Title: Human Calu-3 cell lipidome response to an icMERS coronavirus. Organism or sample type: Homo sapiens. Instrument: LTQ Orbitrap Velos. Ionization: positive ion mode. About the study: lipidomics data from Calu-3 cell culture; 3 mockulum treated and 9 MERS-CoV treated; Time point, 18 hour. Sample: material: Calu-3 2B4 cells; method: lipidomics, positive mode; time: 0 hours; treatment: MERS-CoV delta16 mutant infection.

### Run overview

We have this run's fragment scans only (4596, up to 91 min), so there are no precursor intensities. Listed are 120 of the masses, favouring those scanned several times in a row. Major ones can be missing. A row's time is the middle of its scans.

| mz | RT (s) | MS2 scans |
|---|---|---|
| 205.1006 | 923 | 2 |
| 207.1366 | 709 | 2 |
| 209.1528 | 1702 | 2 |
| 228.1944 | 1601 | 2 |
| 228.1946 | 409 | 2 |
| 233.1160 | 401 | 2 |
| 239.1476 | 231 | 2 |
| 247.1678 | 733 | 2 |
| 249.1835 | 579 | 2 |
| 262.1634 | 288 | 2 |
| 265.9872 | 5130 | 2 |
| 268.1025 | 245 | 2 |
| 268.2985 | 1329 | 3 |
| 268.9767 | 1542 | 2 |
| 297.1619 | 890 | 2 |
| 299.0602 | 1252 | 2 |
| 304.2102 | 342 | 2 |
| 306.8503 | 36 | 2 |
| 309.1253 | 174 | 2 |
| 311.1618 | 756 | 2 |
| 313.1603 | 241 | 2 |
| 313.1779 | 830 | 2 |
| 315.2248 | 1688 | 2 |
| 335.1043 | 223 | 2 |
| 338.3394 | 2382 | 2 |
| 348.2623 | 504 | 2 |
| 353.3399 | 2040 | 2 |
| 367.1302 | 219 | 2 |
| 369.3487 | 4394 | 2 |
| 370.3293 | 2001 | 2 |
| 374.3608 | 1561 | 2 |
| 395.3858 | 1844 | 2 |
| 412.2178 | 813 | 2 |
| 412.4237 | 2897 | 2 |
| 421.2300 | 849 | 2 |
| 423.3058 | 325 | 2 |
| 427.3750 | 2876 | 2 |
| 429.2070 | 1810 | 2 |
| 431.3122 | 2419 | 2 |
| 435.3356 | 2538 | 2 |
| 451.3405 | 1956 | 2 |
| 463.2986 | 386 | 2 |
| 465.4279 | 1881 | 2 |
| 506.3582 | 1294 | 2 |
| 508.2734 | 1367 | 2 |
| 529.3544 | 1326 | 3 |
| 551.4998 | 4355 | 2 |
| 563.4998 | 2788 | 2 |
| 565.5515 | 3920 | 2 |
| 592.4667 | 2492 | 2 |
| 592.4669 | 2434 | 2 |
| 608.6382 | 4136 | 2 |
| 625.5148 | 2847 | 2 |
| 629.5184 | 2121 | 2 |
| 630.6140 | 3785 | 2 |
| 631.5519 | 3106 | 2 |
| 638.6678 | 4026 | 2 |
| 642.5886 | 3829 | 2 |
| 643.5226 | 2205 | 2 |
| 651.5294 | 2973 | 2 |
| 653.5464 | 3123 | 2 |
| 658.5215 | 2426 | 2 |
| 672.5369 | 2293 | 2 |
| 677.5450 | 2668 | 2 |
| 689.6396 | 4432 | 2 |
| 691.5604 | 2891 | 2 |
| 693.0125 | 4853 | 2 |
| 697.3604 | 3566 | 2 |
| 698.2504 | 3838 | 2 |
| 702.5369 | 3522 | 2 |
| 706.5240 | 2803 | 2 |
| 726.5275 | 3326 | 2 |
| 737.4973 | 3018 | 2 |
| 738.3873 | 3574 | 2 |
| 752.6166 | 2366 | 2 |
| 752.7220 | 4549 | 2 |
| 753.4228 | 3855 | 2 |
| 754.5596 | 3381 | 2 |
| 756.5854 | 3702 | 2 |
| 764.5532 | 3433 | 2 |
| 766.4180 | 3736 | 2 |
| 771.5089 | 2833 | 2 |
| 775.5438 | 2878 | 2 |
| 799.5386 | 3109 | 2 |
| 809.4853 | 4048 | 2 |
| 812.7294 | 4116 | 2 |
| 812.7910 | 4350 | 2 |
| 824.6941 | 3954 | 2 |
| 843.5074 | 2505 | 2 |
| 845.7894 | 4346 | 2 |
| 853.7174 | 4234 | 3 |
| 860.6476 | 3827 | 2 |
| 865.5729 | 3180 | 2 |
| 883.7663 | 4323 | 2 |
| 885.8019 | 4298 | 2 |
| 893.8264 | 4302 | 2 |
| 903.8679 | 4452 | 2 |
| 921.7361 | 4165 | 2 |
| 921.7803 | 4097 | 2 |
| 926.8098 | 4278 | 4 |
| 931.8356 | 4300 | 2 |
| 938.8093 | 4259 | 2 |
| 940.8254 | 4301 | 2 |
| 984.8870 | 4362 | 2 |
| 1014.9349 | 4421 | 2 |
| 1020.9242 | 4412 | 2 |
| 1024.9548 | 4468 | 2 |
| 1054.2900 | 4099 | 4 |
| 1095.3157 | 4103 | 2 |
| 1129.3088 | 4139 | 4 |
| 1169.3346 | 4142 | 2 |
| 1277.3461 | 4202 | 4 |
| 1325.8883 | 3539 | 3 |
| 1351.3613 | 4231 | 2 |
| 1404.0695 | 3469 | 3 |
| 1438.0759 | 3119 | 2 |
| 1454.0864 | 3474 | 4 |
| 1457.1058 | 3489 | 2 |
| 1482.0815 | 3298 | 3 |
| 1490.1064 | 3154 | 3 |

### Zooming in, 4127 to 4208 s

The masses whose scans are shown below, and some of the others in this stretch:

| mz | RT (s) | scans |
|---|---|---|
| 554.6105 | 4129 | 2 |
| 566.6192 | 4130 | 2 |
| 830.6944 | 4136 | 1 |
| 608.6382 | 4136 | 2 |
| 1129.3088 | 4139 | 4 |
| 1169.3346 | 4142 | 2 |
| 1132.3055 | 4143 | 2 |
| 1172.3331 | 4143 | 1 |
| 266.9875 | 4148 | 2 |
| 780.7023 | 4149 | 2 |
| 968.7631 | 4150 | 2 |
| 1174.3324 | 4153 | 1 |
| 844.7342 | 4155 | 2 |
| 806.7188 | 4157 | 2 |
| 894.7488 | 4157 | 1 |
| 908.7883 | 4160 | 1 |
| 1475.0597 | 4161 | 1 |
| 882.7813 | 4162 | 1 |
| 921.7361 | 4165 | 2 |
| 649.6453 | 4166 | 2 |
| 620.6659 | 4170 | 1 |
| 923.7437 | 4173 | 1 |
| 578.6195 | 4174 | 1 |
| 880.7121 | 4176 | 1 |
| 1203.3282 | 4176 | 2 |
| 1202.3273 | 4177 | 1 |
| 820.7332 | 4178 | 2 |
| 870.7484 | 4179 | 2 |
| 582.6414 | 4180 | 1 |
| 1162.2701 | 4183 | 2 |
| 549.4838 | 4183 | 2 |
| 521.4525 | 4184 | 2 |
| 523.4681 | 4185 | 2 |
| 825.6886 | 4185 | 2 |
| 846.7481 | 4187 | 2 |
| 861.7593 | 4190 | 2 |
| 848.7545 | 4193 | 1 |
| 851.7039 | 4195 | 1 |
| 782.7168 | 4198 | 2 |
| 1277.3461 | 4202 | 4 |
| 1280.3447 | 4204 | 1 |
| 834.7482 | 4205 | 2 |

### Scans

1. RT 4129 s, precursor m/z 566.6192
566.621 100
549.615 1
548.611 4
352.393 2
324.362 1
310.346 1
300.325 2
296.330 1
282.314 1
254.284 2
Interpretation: C38H80NO+; most likely C38H79NO as [M+H]+. No structure assigned.
Peaks:
  254.284 = C17H36N+
  282.314 = C19H40N+
  296.330 = C20H42N+
  300.325 = C19H42NO+
  310.346 = C21H44N+
  324.362 = C22H46N+
  352.393 = C24H50N+
  548.611 = C38H78N+ (loss of H2O)
  566.621 = C38H80NO+ precursor

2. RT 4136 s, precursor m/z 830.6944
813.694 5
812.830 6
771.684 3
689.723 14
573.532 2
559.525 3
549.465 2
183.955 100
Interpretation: Tentative composition C48H97NO7P+.

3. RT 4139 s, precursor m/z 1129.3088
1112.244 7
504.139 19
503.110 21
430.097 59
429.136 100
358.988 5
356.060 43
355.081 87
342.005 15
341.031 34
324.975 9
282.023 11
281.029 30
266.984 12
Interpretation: Likely siloxane background ion. A better scan would help confirm this.

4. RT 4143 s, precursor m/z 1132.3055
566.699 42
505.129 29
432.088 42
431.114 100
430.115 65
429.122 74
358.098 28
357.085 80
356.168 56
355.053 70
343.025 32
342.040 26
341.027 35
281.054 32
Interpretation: Likely siloxane background ion. A better scan would help confirm this.

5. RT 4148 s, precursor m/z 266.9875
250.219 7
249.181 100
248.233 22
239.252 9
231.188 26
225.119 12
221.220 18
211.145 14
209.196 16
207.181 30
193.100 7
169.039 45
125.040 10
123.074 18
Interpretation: Likely inorganic or metal-containing ion. A better scan would help confirm this.

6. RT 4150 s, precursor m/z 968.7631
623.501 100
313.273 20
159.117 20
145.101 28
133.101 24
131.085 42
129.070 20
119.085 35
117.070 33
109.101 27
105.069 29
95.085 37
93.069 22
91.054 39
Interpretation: [M+NH4]+ of TG 60:12, C63H98O6 (rule-based lipid annotation). Only the total of carbons and double bonds is known.
Peaks:
  91.054 = C7H7+
  93.069 = C7H9+
  95.085 = C7H11+
  105.069 = C8H9+
  109.101 = C8H13+
  117.070 = C9H9+
  119.085 = C9H11+
  129.070 = C10H9+
  131.085 = C10H11+
  133.101 = C10H13+
  145.101 = C11H13+
  159.117 = C12H15+
  313.273 = C19H37O3+
  623.501 = C41H67O4+

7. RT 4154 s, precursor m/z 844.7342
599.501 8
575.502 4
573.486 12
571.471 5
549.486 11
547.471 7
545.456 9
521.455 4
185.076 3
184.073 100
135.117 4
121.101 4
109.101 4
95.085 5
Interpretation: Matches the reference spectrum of TG 50:4: C53H94O6, ion [M+NH4]+. Belongs to triacylglycerol.
Peaks:
  95.085 = C7H11+
  109.101 = C8H13+
  121.101 = C9H13+
  135.117 = C10H15+
  521.455 = C33H61O4+
  545.456 = C35H61O4+
  547.471 = C35H63O4+
  549.486 = C35H65O4+
  571.471 = C37H63O4+
  573.486 = C37H65O4+
  575.502 = C37H67O4+
  599.501 = C39H67O4+

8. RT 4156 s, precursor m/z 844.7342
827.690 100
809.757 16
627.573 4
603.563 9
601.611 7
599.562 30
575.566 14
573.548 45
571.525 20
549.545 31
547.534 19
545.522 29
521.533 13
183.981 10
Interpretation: Tentative composition C53H98NO6+.

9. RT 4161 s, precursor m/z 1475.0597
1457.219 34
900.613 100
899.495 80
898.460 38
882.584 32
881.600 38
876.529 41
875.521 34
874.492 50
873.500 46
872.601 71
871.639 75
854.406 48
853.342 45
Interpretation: Tentative composition C81H154NO17P2+. Some main peaks are unassigned, so the spectrum may be mixed.

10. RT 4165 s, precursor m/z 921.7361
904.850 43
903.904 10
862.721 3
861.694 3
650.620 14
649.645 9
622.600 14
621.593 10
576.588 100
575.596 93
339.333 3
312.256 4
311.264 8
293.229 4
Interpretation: Tentative composition C54H102N2O7P+. This ion alone may not settle the call.

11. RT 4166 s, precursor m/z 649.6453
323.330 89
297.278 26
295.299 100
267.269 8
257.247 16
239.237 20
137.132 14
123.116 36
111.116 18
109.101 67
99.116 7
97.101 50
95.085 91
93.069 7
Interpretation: Formula candidates: C43H85O3+ 0.85. The first would be C43H84O3 as [M+H]+. If C43H85O3+: fragments: 323.330 C22H43O+, 297.278 C19H37O2+, 295.299 C20H39O+, 257.247 C16H33O2+, 239.237 C16H31O+, 137.132 C10H17+, 123.116 C9H15+, 111.116 C8H15+, 109.101 C8H13+, 99.116 C7H15+, 97.101 C7H13+, 95.085 C7H11+, 93.069 C7H9+. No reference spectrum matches.

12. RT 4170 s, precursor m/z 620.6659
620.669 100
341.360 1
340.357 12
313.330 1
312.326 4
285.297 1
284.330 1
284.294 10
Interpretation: Tentative composition C42H86NO+.
Peaks:
  284.294 = C18H38NO+
  284.330 = C19H42N+
  312.326 = C20H42NO+
  340.357 = C22H46NO+
  620.669 = C42H86NO+ precursor

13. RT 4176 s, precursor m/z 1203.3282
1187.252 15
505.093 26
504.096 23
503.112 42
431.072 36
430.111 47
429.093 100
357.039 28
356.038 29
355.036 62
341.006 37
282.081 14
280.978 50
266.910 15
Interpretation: Likely siloxane background ion. A better scan would help confirm this.

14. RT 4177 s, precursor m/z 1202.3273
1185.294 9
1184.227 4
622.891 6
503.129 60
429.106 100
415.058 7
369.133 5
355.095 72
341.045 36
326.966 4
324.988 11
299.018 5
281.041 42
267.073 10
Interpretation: Likely siloxane background ion. A better scan would help confirm this.

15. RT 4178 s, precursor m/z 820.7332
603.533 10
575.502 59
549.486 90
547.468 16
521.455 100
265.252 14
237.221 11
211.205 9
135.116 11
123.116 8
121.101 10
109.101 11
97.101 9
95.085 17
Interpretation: Level 3: TG 48:2 | C51H94O6 | [M+NH4]+. Only the total of carbons and double bonds is known.
Peaks:
  95.085 = C7H11+
  97.101 = C7H13+
  109.101 = C8H13+
  121.101 = C9H13+
  123.116 = C9H15+
  135.116 = C10H15+
  211.205 = C14H27O+
  237.221 = C16H29O+
  265.252 = C18H33O+
  521.455 = C33H61O4+
  547.468 = C35H63O4+
  549.486 = C35H65O4+
  575.502 = C37H67O4+
  603.533 = C39H71O4+

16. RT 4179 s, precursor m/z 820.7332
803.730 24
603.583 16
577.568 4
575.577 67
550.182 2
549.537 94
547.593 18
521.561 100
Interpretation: Ion formula C51H98NO6+; adduct and structure open. A better scan would help confirm this.

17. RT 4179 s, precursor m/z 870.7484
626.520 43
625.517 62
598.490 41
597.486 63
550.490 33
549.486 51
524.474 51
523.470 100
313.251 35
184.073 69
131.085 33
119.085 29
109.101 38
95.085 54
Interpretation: Level 3: TG 52:5 | C55H96O6 | [M+NH4]+. Only the total of carbons and double bonds is known.
Peaks:
  95.085 = C7H11+
  109.101 = C8H13+
  119.085 = C9H11+
  131.085 = C10H11+
  313.251 = C22H33O+
  523.470 = C33H63O4+
  549.486 = C35H65O4+
  597.486 = C39H65O4+
  625.517 = C41H69O4+

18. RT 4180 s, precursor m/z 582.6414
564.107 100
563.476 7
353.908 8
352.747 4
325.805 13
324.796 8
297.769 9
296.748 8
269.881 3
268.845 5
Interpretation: Likely inorganic or metal-containing ion.

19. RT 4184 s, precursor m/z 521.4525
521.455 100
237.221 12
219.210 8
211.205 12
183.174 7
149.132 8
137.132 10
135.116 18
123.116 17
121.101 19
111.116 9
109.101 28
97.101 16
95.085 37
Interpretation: Ion formula C33H61O4+; adduct and structure open. Class: Glycerolipids.
Peaks:
  95.085 = C7H11+
  97.101 = C7H13+
  109.101 = C8H13+
  111.116 = C8H15+
  121.101 = C9H13+
  123.116 = C9H15+
  135.116 = C10H15+
  137.132 = C10H17+
  149.132 = C11H17+
  183.174 = C12H23O+
  211.205 = C14H27O+
  219.210 = C16H27+
  237.221 = C16H29O+
  521.455 = C33H61O4+ precursor

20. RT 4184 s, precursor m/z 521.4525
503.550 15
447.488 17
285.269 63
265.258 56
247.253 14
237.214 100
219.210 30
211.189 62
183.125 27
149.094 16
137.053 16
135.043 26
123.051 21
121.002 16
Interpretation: Ion formula C33H61O4+; adduct and structure open. A better scan would help confirm this.

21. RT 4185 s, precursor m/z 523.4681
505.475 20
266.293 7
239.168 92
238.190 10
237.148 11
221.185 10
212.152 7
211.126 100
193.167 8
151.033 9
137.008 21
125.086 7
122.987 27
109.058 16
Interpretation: Ion formula C33H63O4+; adduct and structure open. A better scan would help confirm this.

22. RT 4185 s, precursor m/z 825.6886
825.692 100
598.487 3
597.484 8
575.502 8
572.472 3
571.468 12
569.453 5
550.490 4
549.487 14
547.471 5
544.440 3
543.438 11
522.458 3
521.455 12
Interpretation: C51H94NaO6+; most likely C51H94O6 as [M+Na]+. No structure assigned. Class: Glycerolipids.
Peaks:
  521.455 = C33H61O4+
  547.471 = C35H63O4+
  549.487 = C35H65O4+
  569.453 = C35H62NaO4+
  575.502 = C37H67O4+
  597.484 = C37H66NaO4+
  825.692 = C51H94NaO6+ precursor

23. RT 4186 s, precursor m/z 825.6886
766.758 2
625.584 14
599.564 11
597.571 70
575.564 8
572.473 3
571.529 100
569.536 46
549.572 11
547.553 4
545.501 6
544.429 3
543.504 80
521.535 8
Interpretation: Ion formula C51H94NaO6+; adduct and structure open. A better scan would help confirm this.

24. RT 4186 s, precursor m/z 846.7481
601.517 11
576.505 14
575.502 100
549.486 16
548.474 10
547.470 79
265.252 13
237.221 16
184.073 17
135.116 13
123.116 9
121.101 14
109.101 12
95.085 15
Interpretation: [M+NH4]+ of TG 50:3, C53H96O6 (rule-based lipid annotation).
Peaks:
  95.085 = C7H11+
  109.101 = C8H13+
  121.101 = C9H13+
  123.116 = C9H15+
  135.116 = C10H15+
  237.221 = C16H29O+
  265.252 = C18H33O+
  547.470 = C35H63O4+
  549.486 = C35H65O4+
  575.502 = C37H67O4+
  601.517 = C39H69O4+

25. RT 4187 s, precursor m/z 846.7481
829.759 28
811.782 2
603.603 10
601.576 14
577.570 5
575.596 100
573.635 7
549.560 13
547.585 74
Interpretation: Tentative composition C53H100NO6+.
Peaks:
  549.560 = C37H73O2+
  601.576 = C37H77O5+
  603.603 = C41H79O2+

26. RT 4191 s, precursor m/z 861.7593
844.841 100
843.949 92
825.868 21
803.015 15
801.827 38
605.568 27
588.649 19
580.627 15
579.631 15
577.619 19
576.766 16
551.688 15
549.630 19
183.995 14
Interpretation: Tentative composition C53H101N2O6+. This ion alone may not settle the call.

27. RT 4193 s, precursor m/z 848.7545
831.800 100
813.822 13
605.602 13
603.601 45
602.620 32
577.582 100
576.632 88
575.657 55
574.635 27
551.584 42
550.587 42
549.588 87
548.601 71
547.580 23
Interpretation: Tentative composition C53H100NO6+. What was isolated is the M+2 isotope of that ion.

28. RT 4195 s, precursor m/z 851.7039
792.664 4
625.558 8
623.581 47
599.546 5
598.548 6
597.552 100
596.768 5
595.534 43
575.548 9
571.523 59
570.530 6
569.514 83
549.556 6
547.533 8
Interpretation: Tentative composition C53H96NaO6+. A better scan would help confirm this.

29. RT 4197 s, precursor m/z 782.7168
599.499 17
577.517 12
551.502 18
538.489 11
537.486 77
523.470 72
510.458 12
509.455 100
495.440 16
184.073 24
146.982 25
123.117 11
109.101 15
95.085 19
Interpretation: triacylglycerol; TG 45:0; C48H92O6; [M+NH4]+. Only the total of carbons and double bonds is known.
Peaks:
  95.085 = C7H11+
  109.101 = C8H13+
  123.117 = C9H15+
  495.440 = C31H59O4+
  509.455 = C32H61O4+
  523.470 = C33H63O4+
  537.486 = C34H65O4+
  551.502 = C35H67O4+

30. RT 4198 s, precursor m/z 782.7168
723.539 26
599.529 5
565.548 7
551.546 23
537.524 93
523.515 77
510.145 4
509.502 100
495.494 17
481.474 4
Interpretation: Tentative composition C48H96NO6+.

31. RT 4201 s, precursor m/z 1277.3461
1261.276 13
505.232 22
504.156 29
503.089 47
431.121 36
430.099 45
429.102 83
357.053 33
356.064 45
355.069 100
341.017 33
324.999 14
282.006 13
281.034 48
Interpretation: Likely siloxane background ion. A better scan would help confirm this.

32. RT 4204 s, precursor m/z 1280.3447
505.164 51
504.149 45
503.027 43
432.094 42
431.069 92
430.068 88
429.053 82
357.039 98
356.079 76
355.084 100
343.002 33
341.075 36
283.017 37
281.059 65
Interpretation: Likely siloxane background ion. A better scan would help confirm this.

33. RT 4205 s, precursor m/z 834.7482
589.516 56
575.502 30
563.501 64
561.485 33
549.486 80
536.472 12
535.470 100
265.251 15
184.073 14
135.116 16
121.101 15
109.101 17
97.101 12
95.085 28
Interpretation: triacylglycerol; TG 49:2; C52H96O6; [M+NH4]+. Only the total of carbons and double bonds is known.
Peaks:
  95.085 = C7H11+
  97.101 = C7H13+
  109.101 = C8H13+
  121.101 = C9H13+
  135.116 = C10H15+
  265.251 = C18H33O+
  535.470 = C34H63O4+
  549.486 = C35H65O4+
  561.485 = C36H65O4+
  563.501 = C36H67O4+
  575.502 = C37H67O4+
  589.516 = C38H69O4+

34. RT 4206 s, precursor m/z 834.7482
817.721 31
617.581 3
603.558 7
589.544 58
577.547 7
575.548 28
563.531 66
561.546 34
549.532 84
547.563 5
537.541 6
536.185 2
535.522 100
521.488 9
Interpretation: Tentative composition C52H100NO6+. A better scan would help confirm this.

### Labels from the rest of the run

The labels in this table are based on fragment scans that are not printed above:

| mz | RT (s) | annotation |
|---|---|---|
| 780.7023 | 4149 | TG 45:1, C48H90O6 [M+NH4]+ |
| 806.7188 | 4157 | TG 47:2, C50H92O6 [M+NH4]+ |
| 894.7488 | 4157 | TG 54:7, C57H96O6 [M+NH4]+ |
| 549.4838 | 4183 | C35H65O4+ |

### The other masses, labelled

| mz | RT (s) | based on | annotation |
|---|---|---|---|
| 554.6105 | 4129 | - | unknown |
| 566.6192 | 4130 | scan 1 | probably C38H79NO [M+H]+ |
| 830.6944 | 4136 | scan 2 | tentatively C48H97NO7P+ |
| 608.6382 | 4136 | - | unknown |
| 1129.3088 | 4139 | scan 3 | probably a siloxane background ion |
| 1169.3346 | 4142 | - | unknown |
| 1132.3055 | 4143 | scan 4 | probably a siloxane background ion |
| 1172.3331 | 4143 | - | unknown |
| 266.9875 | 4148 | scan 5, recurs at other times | probably an inorganic or metal-containing ion (perhaps background, or a peak's tail) |
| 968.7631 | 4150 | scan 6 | TG 60:12, C63H98O6 [M+NH4]+ |
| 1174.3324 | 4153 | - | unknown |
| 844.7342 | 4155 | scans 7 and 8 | putatively TG 50:4, C53H94O6 [M+NH4]+ |
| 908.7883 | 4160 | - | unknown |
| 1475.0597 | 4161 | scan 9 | tentatively C81H154NO17P2+ (the spectrum may be mixed) |
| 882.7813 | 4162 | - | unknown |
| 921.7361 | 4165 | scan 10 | tentatively C54H102N2O7P+ |
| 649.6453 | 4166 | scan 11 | unknown |
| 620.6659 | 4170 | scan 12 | tentatively C42H86NO+ |
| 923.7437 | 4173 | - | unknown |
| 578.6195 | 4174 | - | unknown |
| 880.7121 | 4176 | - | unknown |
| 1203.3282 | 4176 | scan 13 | probably a siloxane background ion |
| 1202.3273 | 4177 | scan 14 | probably a siloxane background ion |
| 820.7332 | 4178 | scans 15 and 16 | TG 48:2, C51H94O6 [M+NH4]+ |
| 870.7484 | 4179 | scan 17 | TG 52:5, C55H96O6 [M+NH4]+ |
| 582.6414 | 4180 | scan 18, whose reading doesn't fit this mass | unknown |
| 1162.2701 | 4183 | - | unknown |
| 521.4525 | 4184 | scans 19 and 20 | C33H61O4+ |
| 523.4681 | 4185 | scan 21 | probably C33H63O4+ |
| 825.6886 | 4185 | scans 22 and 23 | probably C51H94O6 [M+Na]+ |
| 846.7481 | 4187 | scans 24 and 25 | TG 50:3, C53H96O6 [M+NH4]+ |
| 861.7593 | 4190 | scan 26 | tentatively C53H101N2O6+ |
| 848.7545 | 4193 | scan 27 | perhaps an isotope peak of C53H100NO6+ |
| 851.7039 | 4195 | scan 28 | tentatively C53H96NaO6+ |
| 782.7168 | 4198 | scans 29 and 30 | TG 45:0, C48H92O6 [M+NH4]+ |
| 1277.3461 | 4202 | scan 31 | probably a siloxane background ion |
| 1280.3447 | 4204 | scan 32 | probably a siloxane background ion |
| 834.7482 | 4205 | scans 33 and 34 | TG 49:2, C52H96O6 [M+NH4]+ |